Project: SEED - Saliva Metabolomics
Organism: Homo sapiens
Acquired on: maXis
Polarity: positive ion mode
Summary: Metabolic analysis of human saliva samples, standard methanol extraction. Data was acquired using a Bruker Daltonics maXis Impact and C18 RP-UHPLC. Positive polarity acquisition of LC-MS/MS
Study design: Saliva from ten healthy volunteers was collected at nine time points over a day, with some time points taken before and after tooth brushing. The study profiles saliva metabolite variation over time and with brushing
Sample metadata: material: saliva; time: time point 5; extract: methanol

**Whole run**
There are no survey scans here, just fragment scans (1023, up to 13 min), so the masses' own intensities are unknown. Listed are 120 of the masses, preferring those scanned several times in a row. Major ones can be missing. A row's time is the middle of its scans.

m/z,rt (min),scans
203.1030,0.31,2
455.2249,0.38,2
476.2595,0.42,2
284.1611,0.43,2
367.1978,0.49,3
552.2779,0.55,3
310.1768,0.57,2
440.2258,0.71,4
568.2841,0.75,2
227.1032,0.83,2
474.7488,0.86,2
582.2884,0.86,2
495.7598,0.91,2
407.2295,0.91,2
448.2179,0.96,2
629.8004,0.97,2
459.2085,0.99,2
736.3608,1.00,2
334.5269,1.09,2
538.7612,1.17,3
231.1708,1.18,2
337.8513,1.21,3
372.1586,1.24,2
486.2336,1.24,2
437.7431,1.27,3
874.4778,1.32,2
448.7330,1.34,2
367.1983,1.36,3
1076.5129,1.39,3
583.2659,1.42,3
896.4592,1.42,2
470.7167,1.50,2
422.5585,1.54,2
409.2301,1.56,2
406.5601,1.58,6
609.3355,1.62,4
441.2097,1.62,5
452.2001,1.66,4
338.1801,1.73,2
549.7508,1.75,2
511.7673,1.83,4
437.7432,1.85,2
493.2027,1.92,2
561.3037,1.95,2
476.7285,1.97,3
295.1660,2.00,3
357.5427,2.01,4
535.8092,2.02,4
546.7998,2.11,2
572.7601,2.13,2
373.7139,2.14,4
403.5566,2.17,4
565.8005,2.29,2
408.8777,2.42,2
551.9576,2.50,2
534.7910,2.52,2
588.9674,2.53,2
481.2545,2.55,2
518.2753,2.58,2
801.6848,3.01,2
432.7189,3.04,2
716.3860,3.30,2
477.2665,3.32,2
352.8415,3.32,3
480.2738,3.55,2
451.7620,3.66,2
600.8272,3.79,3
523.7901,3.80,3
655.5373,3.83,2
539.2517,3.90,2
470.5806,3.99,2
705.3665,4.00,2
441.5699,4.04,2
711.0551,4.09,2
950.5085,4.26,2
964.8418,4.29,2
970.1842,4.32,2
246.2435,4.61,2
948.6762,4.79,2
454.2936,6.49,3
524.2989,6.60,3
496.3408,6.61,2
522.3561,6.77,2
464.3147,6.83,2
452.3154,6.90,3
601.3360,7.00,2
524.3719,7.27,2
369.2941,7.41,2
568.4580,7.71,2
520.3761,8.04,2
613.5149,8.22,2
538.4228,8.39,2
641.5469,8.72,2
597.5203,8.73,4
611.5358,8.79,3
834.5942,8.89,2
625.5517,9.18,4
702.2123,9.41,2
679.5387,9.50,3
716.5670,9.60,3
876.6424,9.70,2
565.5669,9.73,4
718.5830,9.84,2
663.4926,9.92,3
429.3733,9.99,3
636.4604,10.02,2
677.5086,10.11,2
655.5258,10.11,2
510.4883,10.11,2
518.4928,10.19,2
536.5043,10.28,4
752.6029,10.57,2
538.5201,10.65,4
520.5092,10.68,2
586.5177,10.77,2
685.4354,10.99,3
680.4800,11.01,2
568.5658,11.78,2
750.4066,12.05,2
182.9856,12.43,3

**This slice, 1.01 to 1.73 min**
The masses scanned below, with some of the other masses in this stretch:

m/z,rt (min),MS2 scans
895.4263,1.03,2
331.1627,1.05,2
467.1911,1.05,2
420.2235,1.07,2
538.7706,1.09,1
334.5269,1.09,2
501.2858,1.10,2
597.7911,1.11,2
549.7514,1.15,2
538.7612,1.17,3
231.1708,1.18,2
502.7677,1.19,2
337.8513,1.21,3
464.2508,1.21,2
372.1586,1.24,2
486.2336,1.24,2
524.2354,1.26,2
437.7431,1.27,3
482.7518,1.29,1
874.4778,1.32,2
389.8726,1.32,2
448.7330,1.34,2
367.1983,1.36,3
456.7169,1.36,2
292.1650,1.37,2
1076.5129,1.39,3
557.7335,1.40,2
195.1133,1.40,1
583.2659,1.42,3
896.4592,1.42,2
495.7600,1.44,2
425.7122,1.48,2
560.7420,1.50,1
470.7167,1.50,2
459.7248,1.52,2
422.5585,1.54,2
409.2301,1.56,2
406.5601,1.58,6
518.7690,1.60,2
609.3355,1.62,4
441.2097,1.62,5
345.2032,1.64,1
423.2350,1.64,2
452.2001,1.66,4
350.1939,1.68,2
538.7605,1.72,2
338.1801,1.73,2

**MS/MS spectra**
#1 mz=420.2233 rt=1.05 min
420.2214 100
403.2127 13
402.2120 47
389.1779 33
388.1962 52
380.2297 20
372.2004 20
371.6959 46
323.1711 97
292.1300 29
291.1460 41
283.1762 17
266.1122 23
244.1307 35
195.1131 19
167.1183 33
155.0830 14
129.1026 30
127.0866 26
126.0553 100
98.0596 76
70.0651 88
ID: Mass differences fit H2O to 402.2120, CH4O to 388.1962. Fragments with one fitting formula: 167.1183 C9H15N2O+, 129.1026 C6H13N2O+, 127.0866 C6H11N2O+, 126.0553 C6H8NO2+, 70.0651 C4H8N+.

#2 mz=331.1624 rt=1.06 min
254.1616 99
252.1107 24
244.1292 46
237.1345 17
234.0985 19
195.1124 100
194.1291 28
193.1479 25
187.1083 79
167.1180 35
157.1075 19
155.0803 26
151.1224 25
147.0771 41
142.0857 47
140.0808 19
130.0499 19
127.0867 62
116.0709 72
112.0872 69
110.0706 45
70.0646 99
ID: Best ion formula, uncertain: C13H23N4O6+. Confidence 0.69.
Ranked candidates for C13H22N4O6 [M+H]+: 39% Ser-Pro-Gln, NC(=O)CCC(NC(=O)C1CCCN1C(=O)C(N)CO)C(=O)O | 61% not listed
Peaks: m/z 70.0646 C4H8N+ | m/z 110.0706 C5H8N3+ | m/z 112.0872 C5H10N3+ | m/z 116.0709 C5H10NO2+ | m/z 127.0867 C6H11N2O+ | m/z 130.0499 C5H8NO3+ | m/z 142.0857 C7H12NO2+ loss of C6H11N3O4 | m/z 147.0771 C5H11N2O3+ loss of C8H12N2O3 | m/z 151.1224 C9H15N2+ loss of C4H8N2O6 | m/z 167.1180 C9H15N2O+ loss of C4H8N2O5 | m/z 187.1083 C8H15N2O3+ loss of C5H8N2O3 | m/z 194.1291 C10H16N3O+ loss of C3H7NO5 | m/z 195.1124 C10H15N2O2+ loss of C3H8N2O4 | m/z 234.0985 C9H16NO6+ loss of C4H7N3 | m/z 244.1292 C10H18N3O4+ loss of C3H5NO2 | m/z 252.1107 C12H16N2O4+•

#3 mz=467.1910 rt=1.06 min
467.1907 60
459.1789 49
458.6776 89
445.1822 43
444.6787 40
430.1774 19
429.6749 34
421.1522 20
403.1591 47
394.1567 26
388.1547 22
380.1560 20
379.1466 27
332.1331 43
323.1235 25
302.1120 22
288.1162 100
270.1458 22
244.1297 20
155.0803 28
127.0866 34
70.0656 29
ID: Fragments with one fitting formula: 127.0866 C6H11N2O+, 70.0656 C4H8N+.

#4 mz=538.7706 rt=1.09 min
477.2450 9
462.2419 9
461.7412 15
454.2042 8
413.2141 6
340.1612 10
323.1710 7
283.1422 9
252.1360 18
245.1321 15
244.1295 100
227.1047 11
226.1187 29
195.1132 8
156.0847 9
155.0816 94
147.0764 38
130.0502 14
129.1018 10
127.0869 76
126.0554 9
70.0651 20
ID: Fragments with one fitting formula: 155.0816 C7H11N2O2+, 147.0764 C5H11N2O3+, 130.0502 C5H8NO3+, 127.0869 C6H11N2O+, 126.0554 C6H8NO2+, 70.0651 C4H8N+.

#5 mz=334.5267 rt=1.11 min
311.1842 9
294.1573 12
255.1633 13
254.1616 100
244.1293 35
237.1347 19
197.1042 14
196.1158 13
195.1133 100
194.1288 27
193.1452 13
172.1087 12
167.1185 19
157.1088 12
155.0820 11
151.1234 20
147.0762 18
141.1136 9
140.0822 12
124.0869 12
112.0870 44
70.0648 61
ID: Fragments with one fitting formula: 124.0869 C6H10N3+, 112.0870 C5H10N3+, 70.0648 C4H8N+.

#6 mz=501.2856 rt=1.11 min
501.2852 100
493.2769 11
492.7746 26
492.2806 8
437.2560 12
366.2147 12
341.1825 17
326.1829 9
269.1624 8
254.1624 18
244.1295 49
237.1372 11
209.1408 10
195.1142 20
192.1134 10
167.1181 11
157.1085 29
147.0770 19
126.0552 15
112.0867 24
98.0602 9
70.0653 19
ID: Fragments with one fitting formula: 167.1181 C9H15N2O+, 157.1085 C6H13N4O+, 147.0770 C5H11N2O3+, 126.0552 C6H8NO2+, 112.0867 C5H10N3+, 98.0602 C5H8NO+, 70.0653 C4H8N+.

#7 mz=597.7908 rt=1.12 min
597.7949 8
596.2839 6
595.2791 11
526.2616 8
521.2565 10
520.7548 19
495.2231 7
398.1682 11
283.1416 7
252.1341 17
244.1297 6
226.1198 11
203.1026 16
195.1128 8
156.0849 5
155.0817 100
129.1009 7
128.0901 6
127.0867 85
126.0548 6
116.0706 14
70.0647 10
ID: Fragments with one fitting formula: 155.0817 C7H11N2O2+, 127.0867 C6H11N2O+, 116.0706 C5H10NO2+, 70.0647 C4H8N+.

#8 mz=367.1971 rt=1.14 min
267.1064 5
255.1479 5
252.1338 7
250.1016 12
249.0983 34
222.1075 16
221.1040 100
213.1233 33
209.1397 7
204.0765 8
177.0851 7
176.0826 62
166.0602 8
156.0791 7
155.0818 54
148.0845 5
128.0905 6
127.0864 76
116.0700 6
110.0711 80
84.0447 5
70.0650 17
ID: [M+H]+ of C17H26N4O5; a weak lead is NCC(=O)N1CCCC1C(=O)N1CCCC1C(=O)N1CCCC1C(=O)O or something close to it. This scan alone may not settle the call. Confidence 0.67.
Peaks: m/z 70.0650 C4H8N+ | m/z 84.0447 C4H6NO+ | m/z 110.0711 C5H8N3+ | m/z 116.0700 C5H10NO2+ | m/z 127.0864 C6H11N2O+ | m/z 155.0818 C7H11N2O2+ | m/z 176.0826 C9H10N3O+ loss of C8H17NO4 | m/z 204.0765 C10H10N3O2+ loss of C7H17NO3 | m/z 209.1397 C10H17N4O+ loss of C7H10O4 | m/z 213.1233 C10H17N2O3+ loss of C7H10N2O2 | m/z 221.1040 C10H13N4O2+ loss of C7H14O3 | m/z 249.0983 C11H13N4O3+ loss of C6H14O2 | m/z 252.1338 C12H18N3O3+ loss of C5H9NO2

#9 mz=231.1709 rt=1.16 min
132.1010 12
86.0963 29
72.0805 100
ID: Ion C11H23N2O3+, likely [M+H]+ of C11H22N2O3; structure open. Confidence 0.99. Class: Carboxylic acids and derivatives.
Ranked candidates for C11H22N2O3 [M+H]+: 8% Valylleucine, CC(C)CC(NC(=O)C(N)C(C)C)C(=O)O | 5% ValylIsoleucine, CCC(C)C(NC(=O)C(N)C(C)C)C(=O)O | 87% not listed
Peaks: m/z 72.0805 C4H10N+ loss of C7H13NO3 | m/z 86.0963 C5H12N+ loss of C6H11NO3

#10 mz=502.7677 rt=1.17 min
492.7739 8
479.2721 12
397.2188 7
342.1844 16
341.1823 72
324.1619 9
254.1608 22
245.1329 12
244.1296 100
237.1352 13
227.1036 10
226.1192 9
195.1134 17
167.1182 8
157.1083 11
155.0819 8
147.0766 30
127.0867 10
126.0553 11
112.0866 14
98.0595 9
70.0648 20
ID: Fragments with one fitting formula: 167.1182 C9H15N2O+, 157.1083 C6H13N4O+, 155.0819 C7H11N2O2+, 147.0766 C5H11N2O3+, 127.0867 C6H11N2O+, 126.0553 C6H8NO2+, 112.0866 C5H10N3+, 70.0648 C4H8N+.

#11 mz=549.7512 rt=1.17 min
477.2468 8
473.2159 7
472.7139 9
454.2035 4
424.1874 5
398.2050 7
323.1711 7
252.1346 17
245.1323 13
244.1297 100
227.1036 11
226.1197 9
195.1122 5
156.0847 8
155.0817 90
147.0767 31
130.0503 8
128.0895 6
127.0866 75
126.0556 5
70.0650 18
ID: Fragments with one fitting formula: 155.0817 C7H11N2O2+, 147.0767 C5H11N2O3+, 130.0503 C5H8NO3+, 127.0866 C6H11N2O+, 70.0650 C4H8N+.

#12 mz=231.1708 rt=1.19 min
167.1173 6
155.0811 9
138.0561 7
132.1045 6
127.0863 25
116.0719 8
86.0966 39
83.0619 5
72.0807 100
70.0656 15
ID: Ion C11H23N2O3+, likely [M+H]+ of C11H22N2O3; structure open. Confidence 0.94. Class: Carboxylic acids and derivatives.
Peaks: m/z 70.0656 C4H8N+ loss of C7H15NO3 | m/z 72.0807 C4H10N+ loss of C7H13NO3 | m/z 86.0966 C5H12N+ loss of C6H11NO3 | m/z 127.0863 C6H11N2O+ loss of C5H12O2 | m/z 167.1173 C9H15N2O+

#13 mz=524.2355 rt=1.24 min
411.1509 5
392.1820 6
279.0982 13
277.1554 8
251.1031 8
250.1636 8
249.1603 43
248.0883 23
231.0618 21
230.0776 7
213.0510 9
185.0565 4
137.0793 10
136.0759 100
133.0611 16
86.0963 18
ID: Ion C23H34N5O9+, likely [M+H]+ of C23H33N5O9; structure open. Confidence 1.00. Class: Polypeptides.
Peaks: m/z 86.0963 C5H12N+ | m/z 133.0611 C4H9N2O3+ | m/z 136.0759 C8H10NO+ | m/z 185.0565 C7H9N2O4+ | m/z 213.0510 C8H9N2O5+ | m/z 230.0776 C8H12N3O5+ | m/z 231.0618 C8H11N2O6+ | m/z 248.0883 C8H14N3O6+ | m/z 249.1603 C14H21N2O2+ | m/z 251.1031 C12H15N2O4+ | m/z 277.1554 C15H21N2O3+ | m/z 279.0982 C13H15N2O5+ | m/z 392.1820 C19H26N3O6+ loss of C4H8N2O3 | m/z 411.1509 C17H23N4O8+ loss of C6H11NO

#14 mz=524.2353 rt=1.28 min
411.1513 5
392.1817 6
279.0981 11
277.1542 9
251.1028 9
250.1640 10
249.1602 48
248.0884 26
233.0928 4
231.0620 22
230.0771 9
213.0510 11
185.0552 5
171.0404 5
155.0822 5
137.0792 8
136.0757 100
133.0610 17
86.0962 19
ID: Ion C23H34N5O9+, likely [M+H]+ of C23H33N5O9; structure open. Confidence 1.00. Class: Polypeptides.
Peaks: m/z 86.0962 C5H12N+ | m/z 133.0610 C4H9N2O3+ | m/z 136.0757 C8H10NO+ | m/z 155.0822 C7H11N2O2+ | m/z 171.0404 C6H7N2O4+ | m/z 185.0552 C7H9N2O4+ | m/z 213.0510 C8H9N2O5+ | m/z 230.0771 C8H12N3O5+ | m/z 231.0620 C8H11N2O6+ | m/z 233.0928 C12H13N2O3+ | m/z 248.0884 C8H14N3O6+ | m/z 249.1602 C14H21N2O2+ | m/z 251.1028 C12H15N2O4+ | m/z 277.1542 C15H21N2O3+ | m/z 279.0981 C13H15N2O5+ | m/z 392.1817 C19H26N3O6+ loss of C4H8N2O3 | m/z 411.1513 C17H23N4O8+ loss of C6H11NO

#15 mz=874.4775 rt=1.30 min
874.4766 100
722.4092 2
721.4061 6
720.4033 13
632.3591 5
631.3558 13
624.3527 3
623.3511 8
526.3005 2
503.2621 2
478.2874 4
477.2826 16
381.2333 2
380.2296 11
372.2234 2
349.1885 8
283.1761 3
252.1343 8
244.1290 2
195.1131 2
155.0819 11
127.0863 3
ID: Fragments with one fitting formula: 155.0819 C7H11N2O2+.

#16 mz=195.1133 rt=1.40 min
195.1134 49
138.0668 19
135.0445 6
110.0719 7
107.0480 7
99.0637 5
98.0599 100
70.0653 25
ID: The ion is C10H15N2O2+. Confidence 1.00.
Peaks: m/z 70.0653 C4H8N+ loss of C6H7NO2 | m/z 98.0599 C5H8NO+ loss of C5H7NO | m/z 135.0445 C8H7O2+ loss of C2H8N2 | m/z 138.0668 C8H10O2+• | m/z 195.1134 C10H15N2O2+ precursor

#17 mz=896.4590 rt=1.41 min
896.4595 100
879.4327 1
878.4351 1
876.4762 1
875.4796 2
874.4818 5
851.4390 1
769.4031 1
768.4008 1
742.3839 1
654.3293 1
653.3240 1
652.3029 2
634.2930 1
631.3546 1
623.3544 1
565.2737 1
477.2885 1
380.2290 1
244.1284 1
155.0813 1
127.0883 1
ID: Mass differences fit NH3 to 879.4327, CH3NO to 851.4390.

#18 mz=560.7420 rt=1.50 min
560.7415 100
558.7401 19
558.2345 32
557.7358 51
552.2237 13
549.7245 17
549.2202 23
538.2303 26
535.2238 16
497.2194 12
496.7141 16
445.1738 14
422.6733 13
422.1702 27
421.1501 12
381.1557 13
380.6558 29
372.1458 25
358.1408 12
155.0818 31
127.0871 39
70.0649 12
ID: Fragments with one fitting formula: 155.0818 C7H11N2O2+, 127.0871 C6H11N2O+, 70.0649 C4H8N+.

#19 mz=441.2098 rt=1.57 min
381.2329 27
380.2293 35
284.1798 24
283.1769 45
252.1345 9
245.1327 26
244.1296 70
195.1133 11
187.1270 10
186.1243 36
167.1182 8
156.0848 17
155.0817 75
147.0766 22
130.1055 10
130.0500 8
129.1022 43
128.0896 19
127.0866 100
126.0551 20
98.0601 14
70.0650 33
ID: Ion C18H29N6O7+, likely [M+H]+ of C18H28N6O7; structure open. Confidence 0.93.
Ranked candidates for C18H28N6O7 [M+H]+: 17% NC(=O)CCC(NC(=O)C1CCCN1C(=O)C1CCCN1C(=O)CNC(N)=O)C(=O)O (in silico) | 83% not listed
Peaks: m/z 70.0650 C4H8N+ | m/z 98.0601 C5H8NO+ | m/z 126.0551 C6H8NO2+ | m/z 127.0866 C6H11N2O+ | m/z 129.1022 C6H13N2O+ | m/z 130.0500 C5H8NO3+ | m/z 147.0766 C5H11N2O3+ | m/z 155.0817 C7H11N2O2+ | m/z 167.1182 C9H15N2O+ | m/z 186.1243 C8H16N3O2+ | m/z 195.1133 C10H15N2O2+ | m/z 244.1296 C10H18N3O4+ loss of C8H11N3O3 | m/z 252.1345 C12H18N3O3+ loss of C6H11N3O4 | m/z 283.1769 C13H23N4O3+ loss of C5H6N2O4

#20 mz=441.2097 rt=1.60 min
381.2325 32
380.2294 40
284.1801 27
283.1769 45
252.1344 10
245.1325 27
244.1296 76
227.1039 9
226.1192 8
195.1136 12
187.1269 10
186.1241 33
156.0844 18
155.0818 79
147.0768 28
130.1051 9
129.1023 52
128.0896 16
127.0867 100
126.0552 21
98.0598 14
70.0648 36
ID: Ion C18H29N6O7+, likely [M+H]+ of C18H28N6O7; structure open. Confidence 0.93.
Ranked candidates for C18H28N6O7 [M+H]+: 17% NC(=O)CCC(NC(=O)C1CCCN1C(=O)C1CCCN1C(=O)CNC(N)=O)C(=O)O (in silico) | 83% not listed
Peaks: m/z 70.0648 C4H8N+ | m/z 98.0598 C5H8NO+ | m/z 126.0552 C6H8NO2+ | m/z 127.0867 C6H11N2O+ | m/z 129.1023 C6H13N2O+ | m/z 147.0768 C5H11N2O3+ | m/z 155.0818 C7H11N2O2+ | m/z 186.1241 C8H16N3O2+ | m/z 195.1136 C10H15N2O2+ | m/z 226.1192 C10H16N3O3+ | m/z 244.1296 C10H18N3O4+ loss of C8H11N3O3 | m/z 252.1344 C12H18N3O3+ loss of C6H11N3O4 | m/z 283.1769 C13H23N4O3+ loss of C5H6N2O4

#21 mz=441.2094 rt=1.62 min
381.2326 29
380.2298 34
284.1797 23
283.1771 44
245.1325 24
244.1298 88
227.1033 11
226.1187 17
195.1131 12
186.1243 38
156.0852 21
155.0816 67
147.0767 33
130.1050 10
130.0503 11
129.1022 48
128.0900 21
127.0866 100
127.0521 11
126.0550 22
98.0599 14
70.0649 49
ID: Ion C18H29N6O7+, likely [M+H]+ of C18H28N6O7; structure open. Confidence 0.93.
Ranked candidates for C18H28N6O7 [M+H]+: 17% NC(=O)CCC(NC(=O)C1CCCN1C(=O)C1CCCN1C(=O)CNC(N)=O)C(=O)O (in silico) | 83% not listed
Peaks: m/z 70.0649 C4H8N+ | m/z 98.0599 C5H8NO+ | m/z 126.0550 C6H8NO2+ | m/z 127.0866 C6H11N2O+ | m/z 129.1022 C6H13N2O+ | m/z 130.0503 C5H8NO3+ | m/z 147.0767 C5H11N2O3+ | m/z 155.0816 C7H11N2O2+ | m/z 186.1243 C8H16N3O2+ | m/z 195.1131 C10H15N2O2+ | m/z 226.1187 C10H16N3O3+ | m/z 244.1298 C10H18N3O4+ loss of C8H11N3O3 | m/z 283.1771 C13H23N4O3+ loss of C5H6N2O4

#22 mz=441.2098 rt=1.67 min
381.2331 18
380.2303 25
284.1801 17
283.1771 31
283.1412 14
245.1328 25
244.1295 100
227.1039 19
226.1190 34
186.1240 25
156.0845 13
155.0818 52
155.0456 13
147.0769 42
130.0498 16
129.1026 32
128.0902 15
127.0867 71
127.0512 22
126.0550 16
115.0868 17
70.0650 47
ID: Ion C18H29N6O7+, likely [M+H]+ of C18H28N6O7; structure open. Confidence 0.92.
Ranked candidates for C18H28N6O7 [M+H]+: 17% NC(=O)CCC(NC(=O)C1CCCN1C(=O)C1CCCN1C(=O)CNC(N)=O)C(=O)O (in silico) | 83% not listed
Peaks: m/z 70.0650 C4H8N+ | m/z 115.0868 C5H11N2O+ | m/z 126.0550 C6H8NO2+ | m/z 127.0512 C5H7N2O2+ | m/z 127.0867 C6H11N2O+ | m/z 129.1026 C6H13N2O+ | m/z 130.0498 C5H8NO3+ | m/z 147.0769 C5H11N2O3+ | m/z 155.0456 C6H7N2O3+ | m/z 155.0818 C7H11N2O2+ | m/z 186.1240 C8H16N3O2+ | m/z 226.1190 C10H16N3O3+ | m/z 244.1295 C10H18N3O4+ loss of C8H11N3O3 | m/z 283.1412 C12H19N4O4+ loss of C6H10N2O3 | m/z 283.1771 C13H23N4O3+ loss of C5H6N2O4

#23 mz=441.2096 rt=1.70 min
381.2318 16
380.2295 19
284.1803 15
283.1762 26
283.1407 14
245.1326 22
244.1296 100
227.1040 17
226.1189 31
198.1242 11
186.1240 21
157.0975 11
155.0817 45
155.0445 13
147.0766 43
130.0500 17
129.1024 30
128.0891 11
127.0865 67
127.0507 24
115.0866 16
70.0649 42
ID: Ion C18H29N6O7+, likely [M+H]+ of C18H28N6O7; structure open. Confidence 0.92.
Ranked candidates for C18H28N6O7 [M+H]+: 17% NC(=O)CCC(NC(=O)C1CCCN1C(=O)C1CCCN1C(=O)CNC(N)=O)C(=O)O (in silico) | 83% not listed
Peaks: m/z 70.0649 C4H8N+ | m/z 115.0866 C5H11N2O+ | m/z 127.0507 C5H7N2O2+ | m/z 127.0865 C6H11N2O+ | m/z 129.1024 C6H13N2O+ | m/z 130.0500 C5H8NO3+ | m/z 147.0766 C5H11N2O3+ | m/z 155.0445 C6H7N2O3+ | m/z 155.0817 C7H11N2O2+ | m/z 157.0975 C7H13N2O2+ | m/z 186.1240 C8H16N3O2+ | m/z 198.1242 C9H16N3O2+ | m/z 226.1189 C10H16N3O3+ | m/z 227.1040 C11H11N6+ | m/z 244.1296 C10H18N3O4+ loss of C8H11N3O3 | m/z 283.1407 C12H19N4O4+ loss of C6H10N2O3

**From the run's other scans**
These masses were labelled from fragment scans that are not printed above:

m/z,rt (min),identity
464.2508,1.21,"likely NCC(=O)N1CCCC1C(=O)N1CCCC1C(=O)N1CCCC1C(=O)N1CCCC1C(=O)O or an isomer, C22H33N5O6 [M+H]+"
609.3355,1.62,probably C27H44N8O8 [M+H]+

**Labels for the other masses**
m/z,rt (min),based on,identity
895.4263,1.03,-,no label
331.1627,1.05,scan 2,tentatively C13H23N4O6+
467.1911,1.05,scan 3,no label
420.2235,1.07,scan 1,no label
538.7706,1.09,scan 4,no label
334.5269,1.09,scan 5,no label
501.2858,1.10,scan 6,no label
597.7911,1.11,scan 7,no label
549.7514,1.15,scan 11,no label
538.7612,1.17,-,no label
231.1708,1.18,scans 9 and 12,probably C11H22N2O3 [M+H]+
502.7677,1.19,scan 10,no label
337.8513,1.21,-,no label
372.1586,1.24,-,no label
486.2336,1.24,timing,probably [M+Na]+ of the molecule that gives 464.2508 (C22H33N5O6)
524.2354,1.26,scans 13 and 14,probably C23H33N5O9 [M+H]+
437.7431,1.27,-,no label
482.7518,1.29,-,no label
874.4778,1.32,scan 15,no label
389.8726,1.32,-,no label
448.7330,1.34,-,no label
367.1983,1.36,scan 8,"tentatively NCC(=O)N1CCCC1C(=O)N1CCCC1C(=O)N1CCCC1C(=O)O or an isomer, C17H26N4O5 [M+H]+"
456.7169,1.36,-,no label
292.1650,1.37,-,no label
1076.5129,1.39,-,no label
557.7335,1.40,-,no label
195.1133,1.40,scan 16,C10H15N2O2+
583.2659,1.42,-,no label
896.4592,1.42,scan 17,no label
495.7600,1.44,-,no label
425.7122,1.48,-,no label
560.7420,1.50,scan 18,no label
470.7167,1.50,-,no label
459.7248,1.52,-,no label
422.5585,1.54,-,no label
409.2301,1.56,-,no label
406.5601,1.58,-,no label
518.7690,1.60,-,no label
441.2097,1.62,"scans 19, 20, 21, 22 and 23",probably C18H28N6O7 [M+H]+
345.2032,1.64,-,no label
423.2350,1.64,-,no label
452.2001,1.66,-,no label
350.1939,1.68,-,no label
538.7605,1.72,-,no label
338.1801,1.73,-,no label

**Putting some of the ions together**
- At 1.21 min, 2 masses probably come from one molecule, likely NCC(=O)N1CCCC1C(=O)N1CCCC1C(=O)N1CCCC1C(=O)N1CCCC1C(=O)O or an isomer (C22H33N5O6): 464.2508 [M+H]+ and 486.2336 [M+Na]+.